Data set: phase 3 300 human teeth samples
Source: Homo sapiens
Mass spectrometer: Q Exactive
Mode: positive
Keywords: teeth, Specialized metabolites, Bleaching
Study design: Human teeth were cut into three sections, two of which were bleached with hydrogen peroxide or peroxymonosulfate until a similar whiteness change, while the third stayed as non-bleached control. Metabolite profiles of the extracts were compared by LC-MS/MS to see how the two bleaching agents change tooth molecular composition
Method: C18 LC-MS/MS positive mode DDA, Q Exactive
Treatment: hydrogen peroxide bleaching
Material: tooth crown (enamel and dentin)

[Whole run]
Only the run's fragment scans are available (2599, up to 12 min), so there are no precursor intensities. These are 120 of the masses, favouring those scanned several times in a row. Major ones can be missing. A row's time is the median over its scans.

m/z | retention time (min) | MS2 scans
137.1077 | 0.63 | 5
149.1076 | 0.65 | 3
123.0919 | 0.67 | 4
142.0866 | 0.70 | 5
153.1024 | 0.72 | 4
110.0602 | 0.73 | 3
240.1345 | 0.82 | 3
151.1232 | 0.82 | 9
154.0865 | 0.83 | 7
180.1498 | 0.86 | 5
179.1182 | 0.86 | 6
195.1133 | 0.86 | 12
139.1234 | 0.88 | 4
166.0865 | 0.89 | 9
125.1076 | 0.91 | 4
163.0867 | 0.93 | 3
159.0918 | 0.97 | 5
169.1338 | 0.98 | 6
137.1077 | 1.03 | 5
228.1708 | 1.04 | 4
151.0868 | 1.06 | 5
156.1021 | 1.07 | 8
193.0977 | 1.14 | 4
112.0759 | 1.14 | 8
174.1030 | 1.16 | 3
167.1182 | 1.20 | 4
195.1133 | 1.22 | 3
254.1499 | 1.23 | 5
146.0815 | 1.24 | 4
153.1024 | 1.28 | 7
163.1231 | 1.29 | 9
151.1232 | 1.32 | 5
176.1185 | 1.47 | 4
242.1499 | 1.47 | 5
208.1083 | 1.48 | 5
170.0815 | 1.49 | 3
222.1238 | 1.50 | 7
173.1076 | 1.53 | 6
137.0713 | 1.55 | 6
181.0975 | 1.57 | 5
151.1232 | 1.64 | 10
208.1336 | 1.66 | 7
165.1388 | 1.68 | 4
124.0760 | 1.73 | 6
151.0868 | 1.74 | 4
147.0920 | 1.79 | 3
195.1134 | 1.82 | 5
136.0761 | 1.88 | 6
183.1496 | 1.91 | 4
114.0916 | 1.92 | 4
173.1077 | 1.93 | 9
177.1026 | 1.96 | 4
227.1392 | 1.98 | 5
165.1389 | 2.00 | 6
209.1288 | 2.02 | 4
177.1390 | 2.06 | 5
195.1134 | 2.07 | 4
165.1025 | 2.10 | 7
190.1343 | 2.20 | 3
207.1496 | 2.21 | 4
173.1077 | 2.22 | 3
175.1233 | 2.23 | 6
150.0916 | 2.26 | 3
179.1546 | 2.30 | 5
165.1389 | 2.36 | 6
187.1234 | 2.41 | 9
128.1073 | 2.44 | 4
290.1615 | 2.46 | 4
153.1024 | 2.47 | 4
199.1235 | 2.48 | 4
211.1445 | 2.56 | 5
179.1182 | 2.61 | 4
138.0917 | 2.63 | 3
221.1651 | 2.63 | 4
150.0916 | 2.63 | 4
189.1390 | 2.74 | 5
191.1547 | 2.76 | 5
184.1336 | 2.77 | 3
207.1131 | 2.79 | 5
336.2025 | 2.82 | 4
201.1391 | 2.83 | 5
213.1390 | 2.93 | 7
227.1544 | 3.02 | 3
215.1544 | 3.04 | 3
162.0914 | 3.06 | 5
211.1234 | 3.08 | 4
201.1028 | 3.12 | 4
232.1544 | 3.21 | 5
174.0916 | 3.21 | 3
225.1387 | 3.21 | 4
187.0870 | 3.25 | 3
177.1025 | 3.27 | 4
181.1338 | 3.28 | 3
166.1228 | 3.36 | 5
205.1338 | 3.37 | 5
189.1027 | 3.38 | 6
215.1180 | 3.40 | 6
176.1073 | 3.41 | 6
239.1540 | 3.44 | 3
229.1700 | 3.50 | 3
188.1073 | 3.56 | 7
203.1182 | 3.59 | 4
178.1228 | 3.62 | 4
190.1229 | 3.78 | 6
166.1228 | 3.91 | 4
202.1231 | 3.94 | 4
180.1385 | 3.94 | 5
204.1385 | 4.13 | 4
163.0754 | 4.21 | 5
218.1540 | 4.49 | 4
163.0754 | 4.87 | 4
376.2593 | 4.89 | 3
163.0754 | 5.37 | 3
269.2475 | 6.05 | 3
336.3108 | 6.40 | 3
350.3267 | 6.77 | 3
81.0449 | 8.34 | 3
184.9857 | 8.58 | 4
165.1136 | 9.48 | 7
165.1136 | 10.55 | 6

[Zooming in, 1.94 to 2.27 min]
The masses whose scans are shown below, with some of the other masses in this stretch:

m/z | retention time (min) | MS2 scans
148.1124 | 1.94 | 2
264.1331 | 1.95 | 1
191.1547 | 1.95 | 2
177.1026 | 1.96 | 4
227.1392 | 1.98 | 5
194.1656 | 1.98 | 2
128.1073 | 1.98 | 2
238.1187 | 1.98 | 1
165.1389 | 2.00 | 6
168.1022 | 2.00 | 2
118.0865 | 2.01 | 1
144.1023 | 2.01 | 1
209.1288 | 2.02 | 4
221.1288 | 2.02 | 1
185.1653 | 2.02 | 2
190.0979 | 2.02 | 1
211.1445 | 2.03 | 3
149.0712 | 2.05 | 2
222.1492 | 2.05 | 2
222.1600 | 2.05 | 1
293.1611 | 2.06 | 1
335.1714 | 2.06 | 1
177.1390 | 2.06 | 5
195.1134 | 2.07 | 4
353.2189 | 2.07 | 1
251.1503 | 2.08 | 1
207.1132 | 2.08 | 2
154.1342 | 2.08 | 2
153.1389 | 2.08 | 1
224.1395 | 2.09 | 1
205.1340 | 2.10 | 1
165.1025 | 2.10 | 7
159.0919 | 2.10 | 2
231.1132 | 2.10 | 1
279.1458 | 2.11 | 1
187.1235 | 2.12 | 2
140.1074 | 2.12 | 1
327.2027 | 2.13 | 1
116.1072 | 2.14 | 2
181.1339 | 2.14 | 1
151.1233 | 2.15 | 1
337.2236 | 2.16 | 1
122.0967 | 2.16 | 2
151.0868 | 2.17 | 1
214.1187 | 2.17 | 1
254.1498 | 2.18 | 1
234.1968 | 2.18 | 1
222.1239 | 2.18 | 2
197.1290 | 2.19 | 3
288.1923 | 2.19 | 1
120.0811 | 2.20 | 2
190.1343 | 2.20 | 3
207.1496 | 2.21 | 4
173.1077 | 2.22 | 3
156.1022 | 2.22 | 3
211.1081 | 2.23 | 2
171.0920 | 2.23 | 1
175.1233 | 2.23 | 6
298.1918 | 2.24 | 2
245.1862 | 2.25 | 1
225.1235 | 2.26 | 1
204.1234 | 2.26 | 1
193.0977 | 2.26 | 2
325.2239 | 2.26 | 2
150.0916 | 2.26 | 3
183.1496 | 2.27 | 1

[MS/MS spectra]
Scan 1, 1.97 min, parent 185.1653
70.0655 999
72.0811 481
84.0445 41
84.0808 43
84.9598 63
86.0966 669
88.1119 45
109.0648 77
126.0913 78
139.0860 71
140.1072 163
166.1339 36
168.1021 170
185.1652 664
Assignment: The ion is C10H21N2O+. Class: Carboxylic acids and derivatives.
Peak formulas, by exact mass:
- 185.1652: C10H21N2O+ (precursor)
- 140.1072: C8H14NO+ (C2H7N lost)
- 126.0913: C7H12NO+ (C3H9N lost)
- 88.1119: C5H14N+ (C5H7NO lost)
- 86.0966: C5H12N+ (C5H9NO lost)
- 84.0808: C5H10N+ (C5H11NO lost)
- 84.0445: C4H6NO+ (C6H15N lost)
- 72.0811: C4H10N+ (C6H11NO lost)
- 70.0655: C4H8N+ (C6H13NO lost)

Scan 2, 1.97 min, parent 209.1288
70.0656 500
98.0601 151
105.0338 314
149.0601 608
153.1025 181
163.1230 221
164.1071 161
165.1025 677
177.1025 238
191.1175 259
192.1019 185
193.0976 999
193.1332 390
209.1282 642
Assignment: The ion is C11H17N2O2+.
Peak formulas, by exact mass:
- 209.1282: C11H17N2O2+ (precursor)
- 193.0976: C10H13N2O2+ (CH4 lost)
- 192.1019: C11H14NO2+ (NH3 lost)
- 191.1175: C11H15N2O+ (H2O lost)
- 177.1025: C10H13N2O+ (CH4O lost)
- 165.1025: C9H13N2O+ (C2H4O lost)
- 164.1071: C10H14NO+ (CH3NO lost)
- 163.1230: C10H15N2+ (CH2O2 lost)
- 153.1025: C8H13N2O+ (C3H4O lost)
- 149.0601: C9H9O2+ (C2H8N2 lost)
- 105.0338: C7H5O+ (C4H12N2O lost)
- 98.0601: C5H8NO+ (C6H9NO lost)
- 70.0656: C4H8N+ (C7H9NO2 lost)

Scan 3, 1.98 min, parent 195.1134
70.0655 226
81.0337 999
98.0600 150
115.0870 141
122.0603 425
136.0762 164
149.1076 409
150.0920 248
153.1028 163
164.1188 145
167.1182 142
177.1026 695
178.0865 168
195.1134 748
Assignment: The ion is C10H15N2O2+.
Peak formulas, by exact mass:
- 195.1134: C10H15N2O2+ (precursor)
- 178.0865: C10H12NO2+ (NH3 lost)
- 177.1026: C10H13N2O+ (H2O lost)
- 167.1182: C9H15N2O+ (CO lost)
- 153.1028: C8H13N2O+ (C2H2O lost)
- 150.0920: C9H12NO+ (CH3NO lost)
- 149.1076: C9H13N2+ (CH2O2 lost)
- 136.0762: C8H10NO+ (C2H5NO lost)
- 122.0603: C7H8NO+ (C3H7NO lost)
- 115.0870: C5H11N2O+ (C5H4O lost)
- 98.0600: C5H8NO+ (C5H7NO lost)
- 81.0337: C5H5O+ (C5H10N2O lost)
- 70.0655: C4H8N+ (C6H7NO2 lost)

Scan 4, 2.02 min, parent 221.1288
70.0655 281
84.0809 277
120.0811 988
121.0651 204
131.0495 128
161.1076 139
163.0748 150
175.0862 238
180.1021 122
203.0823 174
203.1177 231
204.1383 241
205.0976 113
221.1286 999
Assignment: Tentative composition C12H17N2O2+.
Peak formulas, by exact mass:
- 221.1286: C12H17N2O2+ (precursor)
- 205.0976: C11H13N2O2+ (CH4 lost)
- 203.1177: C12H15N2O+ (H2O lost)
- 180.1021: C10H14NO2+ (C2H3N lost)
- 175.0862: C10H11N2O+ (C2H6O lost)
- 163.0748: C10H11O2+ (C2H6N2 lost)
- 161.1076: C10H13N2+ (C2H4O2 lost)
- 131.0495: C9H7O+ (C3H10N2O lost)
- 121.0651: C8H9O+ (C4H8N2O lost)
- 120.0811: C8H10N+ (C4H7NO2 lost)
- 84.0809: C5H10N+ (C7H7NO2 lost)
- 70.0655: C4H8N+ (C8H9NO2 lost)

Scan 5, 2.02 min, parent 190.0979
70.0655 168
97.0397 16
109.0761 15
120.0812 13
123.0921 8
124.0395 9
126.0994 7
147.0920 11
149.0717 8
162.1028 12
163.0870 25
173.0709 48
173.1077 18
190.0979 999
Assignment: Tentative composition C10H12N3O+.
Peak formulas, by exact mass:
- 190.0979: C10H12N3O+ (precursor)
- 173.0709: C10H9N2O+ (NH3 lost)
- 163.0870: C9H11N2O+ (HCN lost)
- 162.1028: C9H12N3+ (CO lost)
- 149.0717: C8H9N2O+ (C2H3N lost)
- 147.0920: C9H11N2+ (HNCO lost)
- 123.0921: C7H11N2+ (C3HNO lost)
- 120.0812: C8H10N+ (C2H2N2O lost)
- 109.0761: C6H9N2+ (C4H3NO lost)
- 97.0397: C4H5N2O+ (C6H7N lost)
- 70.0655: C4H8N+ (C6H4N2O lost)

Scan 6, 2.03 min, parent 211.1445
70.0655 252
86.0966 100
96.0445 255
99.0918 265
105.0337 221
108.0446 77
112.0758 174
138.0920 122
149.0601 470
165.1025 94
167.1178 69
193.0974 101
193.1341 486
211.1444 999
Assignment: Likely formula C11H18N2O2 ([M+H]+, ion C11H19N2O2+).
Structure candidates for C11H18N2O2 [M+H]+, most likely first:
- Cyclo(proline-leucine), CC(C)CC1NC(=O)C2CCCN2C1=O, p=0.16
- 1-[2-(pyrrolidine-1-carbonyl)pyrrolidin-1-yl]ethanone, CC(=O)N1CCCC1C(=O)N1CCCC1, p=0.03
- none of these, p=0.81
Peak formulas, by exact mass:
- 211.1444: C11H19N2O2+ (precursor)
- 193.1341: C11H17N2O+ (H2O lost)
- 167.1178: C9H15N2O+ (C2H4O lost)
- 165.1025: C9H13N2O+ (C2H6O lost)
- 138.0920: C8H12NO+ (C3H7NO lost)
- 112.0758: C6H10NO+ (C5H9NO lost)
- 108.0446: C6H6NO+ (C5H13NO lost)
- 105.0337: C7H5O+
- 99.0918: C5H11N2+ (C6H8O2 lost)
- 96.0445: C5H6NO+ (C6H13NO lost)
- 86.0966: C5H12N+ (C6H7NO2 lost)
- 70.0655: C4H8N+ (C7H11NO2 lost)

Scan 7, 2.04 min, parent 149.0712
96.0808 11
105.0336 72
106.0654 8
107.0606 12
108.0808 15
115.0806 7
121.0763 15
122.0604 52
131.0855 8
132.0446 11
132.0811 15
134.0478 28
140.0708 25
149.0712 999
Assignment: The ion is C8H9N2O+.
Peak formulas, by exact mass:
- 149.0712: C8H9N2O+ (precursor)
- 134.0478: C7H6N2O+•
- 132.0446: C8H6NO+ (NH3 lost)
- 122.0604: C7H8NO+ (HCN lost)
- 121.0763: C7H9N2+ (CO lost)
- 107.0606: C6H7N2+ (C2H2O lost)
- 106.0654: C7H8N+ (HNCO lost)
- 105.0336: C7H5O+ (CH4N2 lost)

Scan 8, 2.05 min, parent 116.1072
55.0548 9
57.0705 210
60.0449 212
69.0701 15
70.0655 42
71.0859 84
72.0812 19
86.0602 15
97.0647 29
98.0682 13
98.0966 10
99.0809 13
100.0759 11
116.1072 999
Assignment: The ion is C6H14NO+.
Peak formulas, by exact mass:
- 116.1072: C6H14NO+ (precursor)
- 100.0759: C5H10NO+ (CH4 lost)
- 99.0809: C6H11O+ (NH3 lost)
- 98.0966: C6H12N+ (H2O lost)
- 86.0602: C4H8NO+ (C2H6 lost)
- 72.0812: C4H10N+ (C2H4O lost)
- 71.0859: C5H11+ (CH3NO lost)
- 70.0655: C4H8N+ (C2H6O lost)
- 69.0701: C5H9+ (CH5NO lost)
- 60.0449: C2H6NO+ (C4H8 lost)
- 57.0705: C4H9+ (C2H5NO lost)
- 55.0548: C4H7+ (C2H7NO lost)

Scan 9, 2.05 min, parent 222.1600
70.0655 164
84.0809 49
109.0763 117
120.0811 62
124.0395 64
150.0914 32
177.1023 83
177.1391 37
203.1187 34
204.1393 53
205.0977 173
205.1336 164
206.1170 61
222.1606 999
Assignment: The ion is C12H20N3O+.
Peak formulas, by exact mass:
- 222.1606: C12H20N3O+ (precursor)
- 205.1336: C12H17N2O+ (NH3 lost)
- 177.1391: C11H17N2+ (CH3NO lost)
- 177.1023: C10H13N2O+ (C2H7N lost)
- 150.0914: C9H12NO+ (C3H8N2 lost)
- 120.0811: C8H10N+ (C4H10N2O lost)
- 109.0763: C6H9N2+ (C6H11NO lost)
- 84.0809: C5H10N+ (C7H10N2O lost)
- 70.0655: C4H8N+ (C8H12N2O lost)

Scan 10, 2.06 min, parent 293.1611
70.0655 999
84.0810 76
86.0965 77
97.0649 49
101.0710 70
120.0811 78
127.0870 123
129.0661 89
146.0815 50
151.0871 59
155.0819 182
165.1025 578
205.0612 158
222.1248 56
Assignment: Tentative composition C14H21N4O3+.
Peak formulas, by exact mass:
- 222.1248: C11H16N3O2+ (C3H5NO lost)
- 205.0612: C10H9N2O3+ (C4H12N2 lost)
- 165.1025: C9H13N2O+ (C5H8N2O2 lost)
- 155.0819: C7H11N2O2+ (C7H10N2O lost)
- 151.0871: C8H11N2O+ (C6H10N2O2 lost)
- 146.0815: C6H12NO3+ (C8H9N3 lost)
- 129.0661: C5H9N2O2+ (C9H12N2O lost)
- 127.0870: C6H11N2O+ (C8H10N2O2 lost)
- 120.0811: C8H10N+ (C6H11N3O3 lost)
- 101.0710: C4H9N2O+ (C10H12N2O2 lost)
- 97.0649: C6H9O+ (C8H12N4O2 lost)
- 86.0965: C5H12N+
- 84.0810: C5H10N+
- 70.0655: C4H8N+

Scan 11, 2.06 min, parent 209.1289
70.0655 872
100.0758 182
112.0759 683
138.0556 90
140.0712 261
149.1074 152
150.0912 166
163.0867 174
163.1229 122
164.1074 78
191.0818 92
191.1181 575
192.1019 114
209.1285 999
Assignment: The ion is C11H17N2O2+.
Peak formulas, by exact mass:
- 209.1285: C11H17N2O2+ (precursor)
- 192.1019: C11H14NO2+ (NH3 lost)
- 191.1181: C11H15N2O+ (H2O lost)
- 164.1074: C10H14NO+ (CH3NO lost)
- 163.1229: C10H15N2+ (CH2O2 lost)
- 163.0867: C9H11N2O+ (C2H6O lost)
- 150.0912: C9H12NO+ (C2H5NO lost)
- 149.1074: C9H13N2+ (C2H4O2 lost)
- 140.0712: C7H10NO2+ (C4H7N lost)
- 138.0556: C7H8NO2+ (C4H9N lost)
- 112.0759: C6H10NO+ (C5H7NO lost)
- 100.0758: C5H10NO+ (C6H7NO lost)
- 70.0655: C4H8N+ (C7H9NO2 lost)

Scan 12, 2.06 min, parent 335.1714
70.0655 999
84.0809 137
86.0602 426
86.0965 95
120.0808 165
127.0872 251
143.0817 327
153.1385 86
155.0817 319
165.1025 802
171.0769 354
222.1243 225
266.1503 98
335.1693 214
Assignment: Likely formula C16H22N4O4 ([M+H]+, ion C16H23N4O4+).
Peak formulas, by exact mass:
- 335.1693: C16H23N4O4+ (precursor)
- 266.1503: C13H20N3O3+ (C3H3NO lost)
- 222.1243: C11H16N3O2+ (C5H7NO2 lost)
- 171.0769: C7H11N2O3+ (C9H12N2O lost)
- 165.1025: C9H13N2O+ (C7H10N2O3 lost)
- 155.0817: C7H11N2O2+ (C9H12N2O2 lost)
- 153.1385: C9H17N2+ (C7H6N2O4 lost)
- 143.0817: C6H11N2O2+ (C10H12N2O2 lost)
- 127.0872: C6H11N2O+
- 120.0808: C8H10N+
- 86.0965: C5H12N+
- 86.0602: C4H8NO+
- 84.0809: C5H10N+
- 70.0655: C4H8N+

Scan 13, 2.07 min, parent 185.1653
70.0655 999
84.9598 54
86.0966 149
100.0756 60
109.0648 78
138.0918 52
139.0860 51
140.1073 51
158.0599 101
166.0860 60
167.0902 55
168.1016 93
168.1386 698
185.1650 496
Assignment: The ion is C10H21N2O+.
Peak formulas, by exact mass:
- 185.1650: C10H21N2O+ (precursor)
- 168.1386: C10H18NO+ (NH3 lost)
- 140.1073: C8H14NO+ (C2H7N lost)
- 100.0756: C5H10NO+ (C5H11N lost)
- 86.0966: C5H12N+ (C5H9NO lost)
- 70.0655: C4H8N+ (C6H13NO lost)

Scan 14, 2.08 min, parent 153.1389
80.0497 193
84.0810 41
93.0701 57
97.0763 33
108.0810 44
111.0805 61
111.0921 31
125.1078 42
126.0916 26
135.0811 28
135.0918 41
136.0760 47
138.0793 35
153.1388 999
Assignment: The ion is C9H17N2+.
Peak formulas, by exact mass:
- 153.1388: C9H17N2+ (precursor)
- 125.1078: C7H13N2+ (C2H4 lost)
- 111.0921: C6H11N2+ (C3H6 lost)
- 108.0810: C7H10N+ (C2H7N lost)
- 97.0763: C5H9N2+ (C4H8 lost)
- 93.0701: C7H9+ (C2H8N2 lost)
- 84.0810: C5H10N+ (C4H7N lost)
- 80.0497: C5H6N+ (C4H11N lost)

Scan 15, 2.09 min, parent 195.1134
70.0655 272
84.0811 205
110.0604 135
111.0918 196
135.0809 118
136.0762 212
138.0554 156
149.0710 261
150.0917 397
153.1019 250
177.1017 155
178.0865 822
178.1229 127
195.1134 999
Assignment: The ion is C10H15N2O2+.
Peak formulas, by exact mass:
- 195.1134: C10H15N2O2+ (precursor)
- 178.0865: C10H12NO2+ (NH3 lost)
- 177.1017: C10H13N2O+ (H2O lost)
- 153.1019: C8H13N2O+ (C2H2O lost)
- 150.0917: C9H12NO+ (CH3NO lost)
- 149.0710: C8H9N2O+ (C2H6O lost)
- 138.0554: C7H8NO2+ (C3H7N lost)
- 136.0762: C8H10NO+ (C2H5NO lost)
- 135.0809: C9H11O+ (CH4N2O lost)
- 111.0918: C6H11N2+ (C4H4O2 lost)
- 110.0604: C6H8NO+ (C4H7NO lost)
- 84.0811: C5H10N+ (C5H5NO2 lost)
- 70.0655: C4H8N+ (C6H7NO2 lost)

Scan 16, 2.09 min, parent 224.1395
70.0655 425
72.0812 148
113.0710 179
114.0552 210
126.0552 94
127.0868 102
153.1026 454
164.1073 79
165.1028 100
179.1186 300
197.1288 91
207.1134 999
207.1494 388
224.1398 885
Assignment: The ion is C11H18N3O2+.
Peak formulas, by exact mass:
- 224.1398: C11H18N3O2+ (precursor)
- 207.1134: C11H15N2O2+ (NH3 lost)
- 197.1288: C10H17N2O2+ (HCN lost)
- 179.1186: C10H15N2O+ (CH3NO lost)
- 165.1028: C9H13N2O+ (C2H5NO lost)
- 164.1073: C10H14NO+ (CH4N2O lost)
- 153.1026: C8H13N2O+ (C3H5NO lost)
- 127.0868: C6H11N2O+ (C5H7NO lost)
- 126.0552: C6H8NO2+ (C5H10N2 lost)
- 114.0552: C5H8NO2+ (C6H10N2 lost)
- 113.0710: C5H9N2O+ (C6H9NO lost)
- 72.0812: C4H10N+ (C7H8N2O2 lost)
- 70.0655: C4H8N+ (C7H10N2O2 lost)

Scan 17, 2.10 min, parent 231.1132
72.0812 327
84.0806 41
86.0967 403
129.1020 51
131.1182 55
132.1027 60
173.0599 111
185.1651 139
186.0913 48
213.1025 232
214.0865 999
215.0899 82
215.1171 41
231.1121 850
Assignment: The ion is C13H15N2O2+.
Peak formulas, by exact mass:
- 231.1121: C13H15N2O2+ (precursor)
- 214.0865: C13H12NO2+ (NH3 lost)
- 213.1025: C13H13N2O+ (H2O lost)
- 186.0913: C12H12NO+ (CH3NO lost)
- 173.0599: C11H9O2+ (C2H6N2 lost)
- 84.0806: C5H10N+ (C8H5NO2 lost)
- 72.0812: C4H10N+ (C9H5NO2 lost)

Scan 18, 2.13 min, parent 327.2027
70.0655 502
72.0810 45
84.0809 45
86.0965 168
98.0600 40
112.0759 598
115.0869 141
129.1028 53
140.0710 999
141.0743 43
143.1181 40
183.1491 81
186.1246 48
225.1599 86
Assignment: Likely formula C15H26N4O4 ([M+H]+, ion C15H27N4O4+).
Peak formulas, by exact mass:
- 225.1599: C12H21N2O2+ (C3H6N2O2 lost)
- 186.1246: C8H16N3O2+ (C7H11NO2 lost)
- 183.1491: C10H19N2O+ (C5H8N2O3 lost)
- 140.0710: C7H10NO2+ (C8H17N3O2 lost)
- 129.1028: C6H13N2O+ (C9H14N2O3 lost)
- 115.0869: C5H11N2O+
- 112.0759: C6H10NO+
- 98.0600: C5H8NO+
- 86.0965: C5H12N+
- 84.0809: C5H10N+
- 72.0810: C4H10N+
- 70.0655: C4H8N+

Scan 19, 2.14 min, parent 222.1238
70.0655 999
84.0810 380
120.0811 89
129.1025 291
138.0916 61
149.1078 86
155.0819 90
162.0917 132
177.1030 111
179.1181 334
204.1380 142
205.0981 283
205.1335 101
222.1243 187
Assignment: The ion is C11H16N3O2+.
Peak formulas, by exact mass:
- 222.1243: C11H16N3O2+ (precursor)
- 205.0981: C11H13N2O2+ (NH3 lost)
- 179.1181: C10H15N2O+ (HNCO lost)
- 177.1030: C10H13N2O+ (CH3NO lost)
- 162.0917: C10H12NO+ (CH4N2O lost)
- 155.0819: C7H11N2O2+ (C4H5N lost)
- 149.1078: C9H13N2+ (C2H3NO2 lost)
- 138.0916: C8H12NO+ (C3H4N2O lost)
- 129.1025: C6H13N2O+ (C5H3NO lost)
- 120.0811: C8H10N+ (C3H6N2O2 lost)
- 84.0810: C5H10N+ (C6H6N2O2 lost)
- 70.0655: C4H8N+ (C7H8N2O2 lost)

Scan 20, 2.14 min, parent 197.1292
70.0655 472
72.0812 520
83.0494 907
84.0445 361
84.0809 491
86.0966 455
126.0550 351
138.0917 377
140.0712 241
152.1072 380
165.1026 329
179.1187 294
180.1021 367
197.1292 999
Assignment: The ion is C10H17N2O2+.
Peak formulas, by exact mass:
- 197.1292: C10H17N2O2+ (precursor)
- 180.1021: C10H14NO2+ (NH3 lost)
- 179.1187: C10H15N2O+ (H2O lost)
- 165.1026: C9H13N2O+ (CH4O lost)
- 152.1072: C9H14NO+ (CH3NO lost)
- 140.0712: C7H10NO2+ (C3H7N lost)
- 138.0917: C8H12NO+ (C2H5NO lost)
- 126.0550: C6H8NO2+ (C4H9N lost)
- 86.0966: C5H12N+ (C5H5NO2 lost)
- 84.0809: C5H10N+ (C5H7NO2 lost)
- 84.0445: C4H6NO+ (C6H11NO lost)
- 83.0494: C5H7O+ (C5H10N2O lost)
- 72.0812: C4H10N+ (C6H7NO2 lost)
- 70.0655: C4H8N+ (C6H9NO2 lost)

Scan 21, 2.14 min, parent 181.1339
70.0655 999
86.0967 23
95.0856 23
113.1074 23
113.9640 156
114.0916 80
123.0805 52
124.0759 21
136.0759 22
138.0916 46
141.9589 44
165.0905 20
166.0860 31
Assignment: Tentative composition C10H17N2O+.
Peak formulas, by exact mass:
- 138.0916: C8H12NO+ (C2H5N lost)
- 123.0805: C8H11O+ (C2H6N2 lost)
- 114.0916: C6H12NO+ (C4H5N lost)
- 70.0655: C4H8N+ (C6H9NO lost)

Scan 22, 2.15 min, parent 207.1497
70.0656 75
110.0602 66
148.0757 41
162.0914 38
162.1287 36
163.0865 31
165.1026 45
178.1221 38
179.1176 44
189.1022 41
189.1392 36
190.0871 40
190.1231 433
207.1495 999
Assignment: The ion is C12H19N2O+.
Peak formulas, by exact mass:
- 207.1495: C12H19N2O+ (precursor)
- 190.1231: C12H16NO+ (NH3 lost)
- 189.1392: C12H17N2+ (H2O lost)
- 179.1176: C10H15N2O+ (C2H4 lost)
- 178.1221: C11H16NO+ (CH3N lost)
- 165.1026: C9H13N2O+ (C3H6 lost)
- 163.0865: C9H11N2O+ (C3H8 lost)
- 162.1287: C11H16N+ (CH3NO lost)
- 162.0914: C10H12NO+ (C2H7N lost)
- 148.0757: C9H10NO+ (C3H9N lost)
- 110.0602: C6H8NO+ (C6H11N lost)
- 70.0656: C4H8N+ (C8H11NO lost)

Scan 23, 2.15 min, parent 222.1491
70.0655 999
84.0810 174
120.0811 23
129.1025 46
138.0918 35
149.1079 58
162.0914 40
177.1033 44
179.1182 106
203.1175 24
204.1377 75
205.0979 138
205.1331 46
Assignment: The ion is C13H20NO2+.
Peak formulas, by exact mass:
- 162.0914: C10H12NO+ (C3H8O lost)
- 84.0810: C5H10N+ (C8H10O2 lost)
- 70.0655: C4H8N+ (C9H12O2 lost)

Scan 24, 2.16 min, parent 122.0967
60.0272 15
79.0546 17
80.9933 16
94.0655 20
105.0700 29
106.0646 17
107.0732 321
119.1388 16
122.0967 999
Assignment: Likely formula C8H11N ([M+H]+, ion C8H12N+). Class: Benzene and substituted derivatives.
Peak formulas, by exact mass:
- 122.0967: C8H12N+ (precursor)
- 107.0732: C7H9N+•
- 106.0646: C7H8N+ (CH4 lost)
- 105.0700: C8H9+ (NH3 lost)
- 94.0655: C6H8N+ (C2H4 lost)
- 79.0546: C6H7+ (C2H5N lost)

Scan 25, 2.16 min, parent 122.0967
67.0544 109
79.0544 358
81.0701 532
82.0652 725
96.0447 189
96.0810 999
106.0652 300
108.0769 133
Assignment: The ion is C8H12N+.
Peak formulas, by exact mass:
- 106.0652: C7H8N+ (CH4 lost)
- 96.0810: C6H10N+ (C2H2 lost)
- 82.0652: C5H8N+ (C3H4 lost)
- 81.0701: C6H9+ (C2H3N lost)
- 79.0544: C6H7+ (C2H5N lost)
- 67.0544: C5H7+ (C3H5N lost)

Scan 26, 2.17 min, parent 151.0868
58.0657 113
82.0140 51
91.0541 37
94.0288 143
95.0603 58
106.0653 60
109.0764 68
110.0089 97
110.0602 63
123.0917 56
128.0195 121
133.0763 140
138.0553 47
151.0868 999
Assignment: The ion is C8H11N2O+.
Peak formulas, by exact mass:
- 151.0868: C8H11N2O+ (precursor)
- 133.0763: C8H9N2+ (H2O lost)
- 123.0917: C7H11N2+ (CO lost)
- 110.0602: C6H8NO+ (C2H3N lost)
- 109.0764: C6H9N2+ (C2H2O lost)
- 106.0653: C7H8N+ (CH3NO lost)
- 95.0603: C5H7N2+ (C3H4O lost)
- 94.0288: C5H4NO+ (C3H7N lost)
- 91.0541: C7H7+ (CH4N2O lost)
- 58.0657: C3H8N+ (C5H3NO lost)

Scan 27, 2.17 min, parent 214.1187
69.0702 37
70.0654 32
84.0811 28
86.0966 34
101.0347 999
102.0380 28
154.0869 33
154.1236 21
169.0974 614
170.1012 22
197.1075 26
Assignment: Likely formula C9H15N3O3 ([M+H]+, ion C9H16N3O3+).
Peak formulas, by exact mass:
- 169.0974: C8H13N2O2+ (CH3NO lost)
- 101.0347: C3H5N2O2+ (C6H11NO lost)

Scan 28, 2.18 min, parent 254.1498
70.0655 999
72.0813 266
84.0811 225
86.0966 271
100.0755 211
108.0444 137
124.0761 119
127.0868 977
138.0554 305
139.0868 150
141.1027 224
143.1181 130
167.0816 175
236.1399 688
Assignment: Likely formula C12H19N3O3 ([M+H]+, ion C12H20N3O3+).
Peak formulas, by exact mass:
- 236.1399: C12H18N3O2+ (H2O lost)
- 167.0816: C8H11N2O2+ (C4H9NO lost)
- 143.1181: C7H15N2O+ (C5H5NO2 lost)
- 141.1027: C7H13N2O+ (C5H7NO2 lost)
- 139.0868: C7H11N2O+ (C5H9NO2 lost)
- 138.0554: C7H8NO2+ (C5H12N2O lost)
- 127.0868: C6H11N2O+ (C6H9NO2 lost)
- 124.0761: C7H10NO+ (C5H10N2O2 lost)
- 108.0444: C6H6NO+ (C6H14N2O2 lost)
- 100.0755: C5H10NO+ (C7H10N2O2 lost)
- 86.0966: C5H12N+ (C7H8N2O3 lost)
- 84.0811: C5H10N+ (C7H10N2O3 lost)
- 72.0813: C4H10N+ (C8H10N2O3 lost)
- 70.0655: C4H8N+ (C8H12N2O3 lost)

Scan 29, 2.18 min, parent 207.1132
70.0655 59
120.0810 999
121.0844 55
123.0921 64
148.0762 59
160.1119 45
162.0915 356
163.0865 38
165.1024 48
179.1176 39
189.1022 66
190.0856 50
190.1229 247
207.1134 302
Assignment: The ion is C11H15N2O2+.
Structure candidates for C11H14N2O2 [M+H]+, most likely first:
- 2-acetamido-3-phenylpropanamide, CC(=O)NC(Cc1ccccc1)C(N)=O, p=0.11
- none of these, p=0.89
Peak formulas, by exact mass:
- 207.1134: C11H15N2O2+ (precursor)
- 189.1022: C11H13N2O+ (H2O lost)
- 165.1024: C9H13N2O+ (C2H2O lost)
- 162.0915: C10H12NO+ (CH3NO lost)
- 148.0762: C9H10NO+ (C2H5NO lost)
- 123.0921: C7H11N2+ (C4H4O2 lost)
- 120.0810: C8H10N+ (C3H5NO2 lost)
- 70.0655: C4H8N+ (C7H7NO2 lost)

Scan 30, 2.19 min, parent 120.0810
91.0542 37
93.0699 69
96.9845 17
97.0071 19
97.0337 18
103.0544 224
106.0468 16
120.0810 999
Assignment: The ion is C8H10N+.
Peak formulas, by exact mass:
- 120.0810: C8H10N+ (precursor)
- 103.0544: C8H7+ (NH3 lost)
- 93.0699: C7H9+ (HCN lost)
- 91.0542: C7H7+ (CH3N lost)

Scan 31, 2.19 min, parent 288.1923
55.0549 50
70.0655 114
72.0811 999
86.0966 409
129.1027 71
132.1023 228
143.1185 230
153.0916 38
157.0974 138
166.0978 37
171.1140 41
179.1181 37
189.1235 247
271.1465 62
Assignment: Likely formula C13H25N3O4 ([M+H]+, ion C13H26N3O4+).
Structure candidates for C13H25N3O4 [M+H]+, most likely first:
- Val-Gly-Ile, CCC(C)C(NC(=O)CNC(=O)C(N)C(C)C)C(=O)O, p=0.36
- Val-Gly-Leu, CC(C)CC(NC(=O)CNC(=O)C(N)C(C)C)C(=O)O, p=0.09
- none of these, p=0.55
Peak formulas, by exact mass:
- 189.1235: C8H17N2O3+ (C5H9NO lost)
- 171.1140: C8H15N2O2+ (C5H11NO2 lost)
- 157.0974: C7H13N2O2+ (C6H13NO2 lost)
- 143.1185: C7H15N2O+ (C6H11NO3 lost)
- 132.1023: C6H14NO2+ (C7H12N2O2 lost)
- 129.1027: C6H13N2O+ (C7H13NO3 lost)
- 86.0966: C5H12N+
- 72.0811: C4H10N+
- 70.0655: C4H8N+
- 55.0549: C4H7+

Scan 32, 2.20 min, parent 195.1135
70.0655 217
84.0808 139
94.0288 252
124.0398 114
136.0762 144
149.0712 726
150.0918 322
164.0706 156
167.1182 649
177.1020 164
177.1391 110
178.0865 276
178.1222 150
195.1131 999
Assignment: The ion is C10H15N2O2+.
Peak formulas, by exact mass:
- 195.1131: C10H15N2O2+ (precursor)
- 178.0865: C10H12NO2+ (NH3 lost)
- 177.1020: C10H13N2O+ (H2O lost)
- 167.1182: C9H15N2O+ (CO lost)
- 164.0706: C9H10NO2+ (CH5N lost)
- 150.0918: C9H12NO+ (CH3NO lost)
- 149.0712: C8H9N2O+ (C2H6O lost)
- 136.0762: C8H10NO+ (C2H5NO lost)
- 124.0398: C6H6NO2+ (C4H9N lost)
- 94.0288: C5H4NO+ (C5H11NO lost)
- 84.0808: C5H10N+ (C5H5NO2 lost)
- 70.0655: C4H8N+ (C6H7NO2 lost)

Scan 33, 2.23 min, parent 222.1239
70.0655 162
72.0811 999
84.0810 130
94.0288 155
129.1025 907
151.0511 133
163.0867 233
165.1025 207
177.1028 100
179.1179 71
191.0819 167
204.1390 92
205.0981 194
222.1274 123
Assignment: The ion is C11H16N3O2+. Class: Carboxylic acids and derivatives.
Peak formulas, by exact mass:
- 205.0981: C11H13N2O2+ (NH3 lost)
- 191.0819: C10H11N2O2+ (CH5N lost)
- 179.1179: C10H15N2O+ (HNCO lost)
- 177.1028: C10H13N2O+ (CH3NO lost)
- 165.1025: C9H13N2O+ (C2H3NO lost)
- 163.0867: C9H11N2O+ (C2H5NO lost)
- 151.0511: C7H7N2O2+ (C4H9N lost)
- 129.1025: C6H13N2O+ (C5H3NO lost)
- 94.0288: C5H4NO+ (C6H12N2O lost)
- 84.0810: C5H10N+ (C6H6N2O2 lost)
- 72.0811: C4H10N+ (C7H6N2O2 lost)
- 70.0655: C4H8N+ (C7H8N2O2 lost)

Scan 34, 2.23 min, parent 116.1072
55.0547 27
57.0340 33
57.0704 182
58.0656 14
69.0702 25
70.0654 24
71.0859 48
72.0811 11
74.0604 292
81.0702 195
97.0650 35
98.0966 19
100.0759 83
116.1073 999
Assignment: The ion is C6H14NO+.
Peak formulas, by exact mass:
- 116.1073: C6H14NO+ (precursor)
- 100.0759: C5H10NO+ (CH4 lost)
- 98.0966: C6H12N+ (H2O lost)
- 81.0702: C6H9+ (H2O + NH3 lost)
- 74.0604: C3H8NO+ (C3H6 lost)
- 71.0859: C5H11+ (CH3NO lost)
- 70.0654: C4H8N+ (C2H6O lost)
- 69.0702: C5H9+ (CH5NO lost)
- 58.0656: C3H8N+ (C3H6O lost)
- 57.0704: C4H9+ (C2H5NO lost)
- 57.0340: C3H5O+ (C3H9N lost)
- 55.0547: C4H7+ (C2H7NO lost)

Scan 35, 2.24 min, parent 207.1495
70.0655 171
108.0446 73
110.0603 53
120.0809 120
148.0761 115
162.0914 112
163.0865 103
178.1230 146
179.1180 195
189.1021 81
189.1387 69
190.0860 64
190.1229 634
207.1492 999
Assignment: The ion is C12H19N2O+.
Peak formulas, by exact mass:
- 207.1492: C12H19N2O+ (precursor)
- 190.1229: C12H16NO+ (NH3 lost)
- 189.1387: C12H17N2+ (H2O lost)
- 179.1180: C10H15N2O+ (C2H4 lost)
- 178.1230: C11H16NO+ (CH3N lost)
- 163.0865: C9H11N2O+ (C3H8 lost)
- 162.0914: C10H12NO+ (C2H7N lost)
- 148.0761: C9H10NO+ (C3H9N lost)
- 120.0809: C8H10N+ (C4H9NO lost)
- 110.0603: C6H8NO+ (C6H11N lost)
- 108.0446: C6H6NO+ (C6H13N lost)
- 70.0655: C4H8N+ (C8H11NO lost)

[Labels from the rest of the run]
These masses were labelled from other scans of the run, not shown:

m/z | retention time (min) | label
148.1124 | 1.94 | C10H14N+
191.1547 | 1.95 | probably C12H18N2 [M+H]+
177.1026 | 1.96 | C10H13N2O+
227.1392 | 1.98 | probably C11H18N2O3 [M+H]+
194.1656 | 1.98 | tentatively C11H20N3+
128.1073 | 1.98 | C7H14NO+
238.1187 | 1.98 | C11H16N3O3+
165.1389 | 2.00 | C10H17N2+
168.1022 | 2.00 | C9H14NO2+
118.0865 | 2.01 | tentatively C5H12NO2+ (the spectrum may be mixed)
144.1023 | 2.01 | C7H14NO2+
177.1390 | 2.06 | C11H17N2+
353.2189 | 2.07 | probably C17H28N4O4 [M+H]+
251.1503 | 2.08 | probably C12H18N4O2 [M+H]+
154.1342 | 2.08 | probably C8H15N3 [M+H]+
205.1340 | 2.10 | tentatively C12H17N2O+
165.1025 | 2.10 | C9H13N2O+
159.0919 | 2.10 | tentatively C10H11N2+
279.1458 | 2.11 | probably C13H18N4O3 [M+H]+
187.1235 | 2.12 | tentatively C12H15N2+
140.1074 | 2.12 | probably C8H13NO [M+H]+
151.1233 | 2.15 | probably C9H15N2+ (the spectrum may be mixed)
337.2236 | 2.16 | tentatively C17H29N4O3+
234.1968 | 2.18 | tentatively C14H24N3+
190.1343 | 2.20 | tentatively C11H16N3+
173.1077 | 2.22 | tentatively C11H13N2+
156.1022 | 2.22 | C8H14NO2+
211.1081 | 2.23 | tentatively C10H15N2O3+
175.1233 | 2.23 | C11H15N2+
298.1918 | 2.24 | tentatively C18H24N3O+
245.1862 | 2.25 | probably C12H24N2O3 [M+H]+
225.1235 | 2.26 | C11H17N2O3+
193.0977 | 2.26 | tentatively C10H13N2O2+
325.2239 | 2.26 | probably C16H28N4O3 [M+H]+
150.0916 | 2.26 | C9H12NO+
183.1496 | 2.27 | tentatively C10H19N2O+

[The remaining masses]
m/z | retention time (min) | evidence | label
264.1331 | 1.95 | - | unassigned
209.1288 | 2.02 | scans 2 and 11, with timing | probably [M+H-H2O]+ of the molecule that gives 227.1392 (C11H18N2O3)
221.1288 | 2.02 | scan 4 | tentatively C12H17N2O2+
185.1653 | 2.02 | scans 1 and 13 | C10H21N2O+
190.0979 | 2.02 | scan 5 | tentatively C10H12N3O+
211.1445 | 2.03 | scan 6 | probably C11H18N2O2 [M+H]+
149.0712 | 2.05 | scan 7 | C8H9N2O+
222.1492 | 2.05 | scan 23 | C13H20NO2+
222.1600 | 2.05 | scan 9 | C12H20N3O+
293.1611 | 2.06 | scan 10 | tentatively C14H21N4O3+
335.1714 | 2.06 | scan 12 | probably C16H22N4O4 [M+H]+
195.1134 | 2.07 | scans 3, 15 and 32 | C10H15N2O2+
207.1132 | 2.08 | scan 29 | C11H15N2O2+
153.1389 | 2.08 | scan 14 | C9H17N2+
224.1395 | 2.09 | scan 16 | C11H18N3O2+
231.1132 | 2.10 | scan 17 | C13H15N2O2+
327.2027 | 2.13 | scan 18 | probably C15H26N4O4 [M+H]+
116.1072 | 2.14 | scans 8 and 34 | C6H14NO+
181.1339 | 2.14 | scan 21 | tentatively C10H17N2O+
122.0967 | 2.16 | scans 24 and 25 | probably C8H11N [M+H]+
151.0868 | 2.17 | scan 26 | C8H11N2O+
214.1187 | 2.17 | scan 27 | probably C9H15N3O3 [M+H]+
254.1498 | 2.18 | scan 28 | probably C12H19N3O3 [M+H]+
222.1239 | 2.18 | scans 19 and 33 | C11H16N3O2+
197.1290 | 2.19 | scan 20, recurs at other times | C10H17N2O2+ (perhaps background, or a peak's tail)
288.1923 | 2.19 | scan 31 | probably C13H25N3O4 [M+H]+
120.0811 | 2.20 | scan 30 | C8H10N+
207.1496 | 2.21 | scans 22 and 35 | C12H19N2O+
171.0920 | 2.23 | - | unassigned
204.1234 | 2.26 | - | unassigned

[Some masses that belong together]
- At 1.98 min, 2 masses probably come from one molecule, C11H18N2O3: 227.1392 [M+H]+ and 209.1288 [M+H-H2O]+.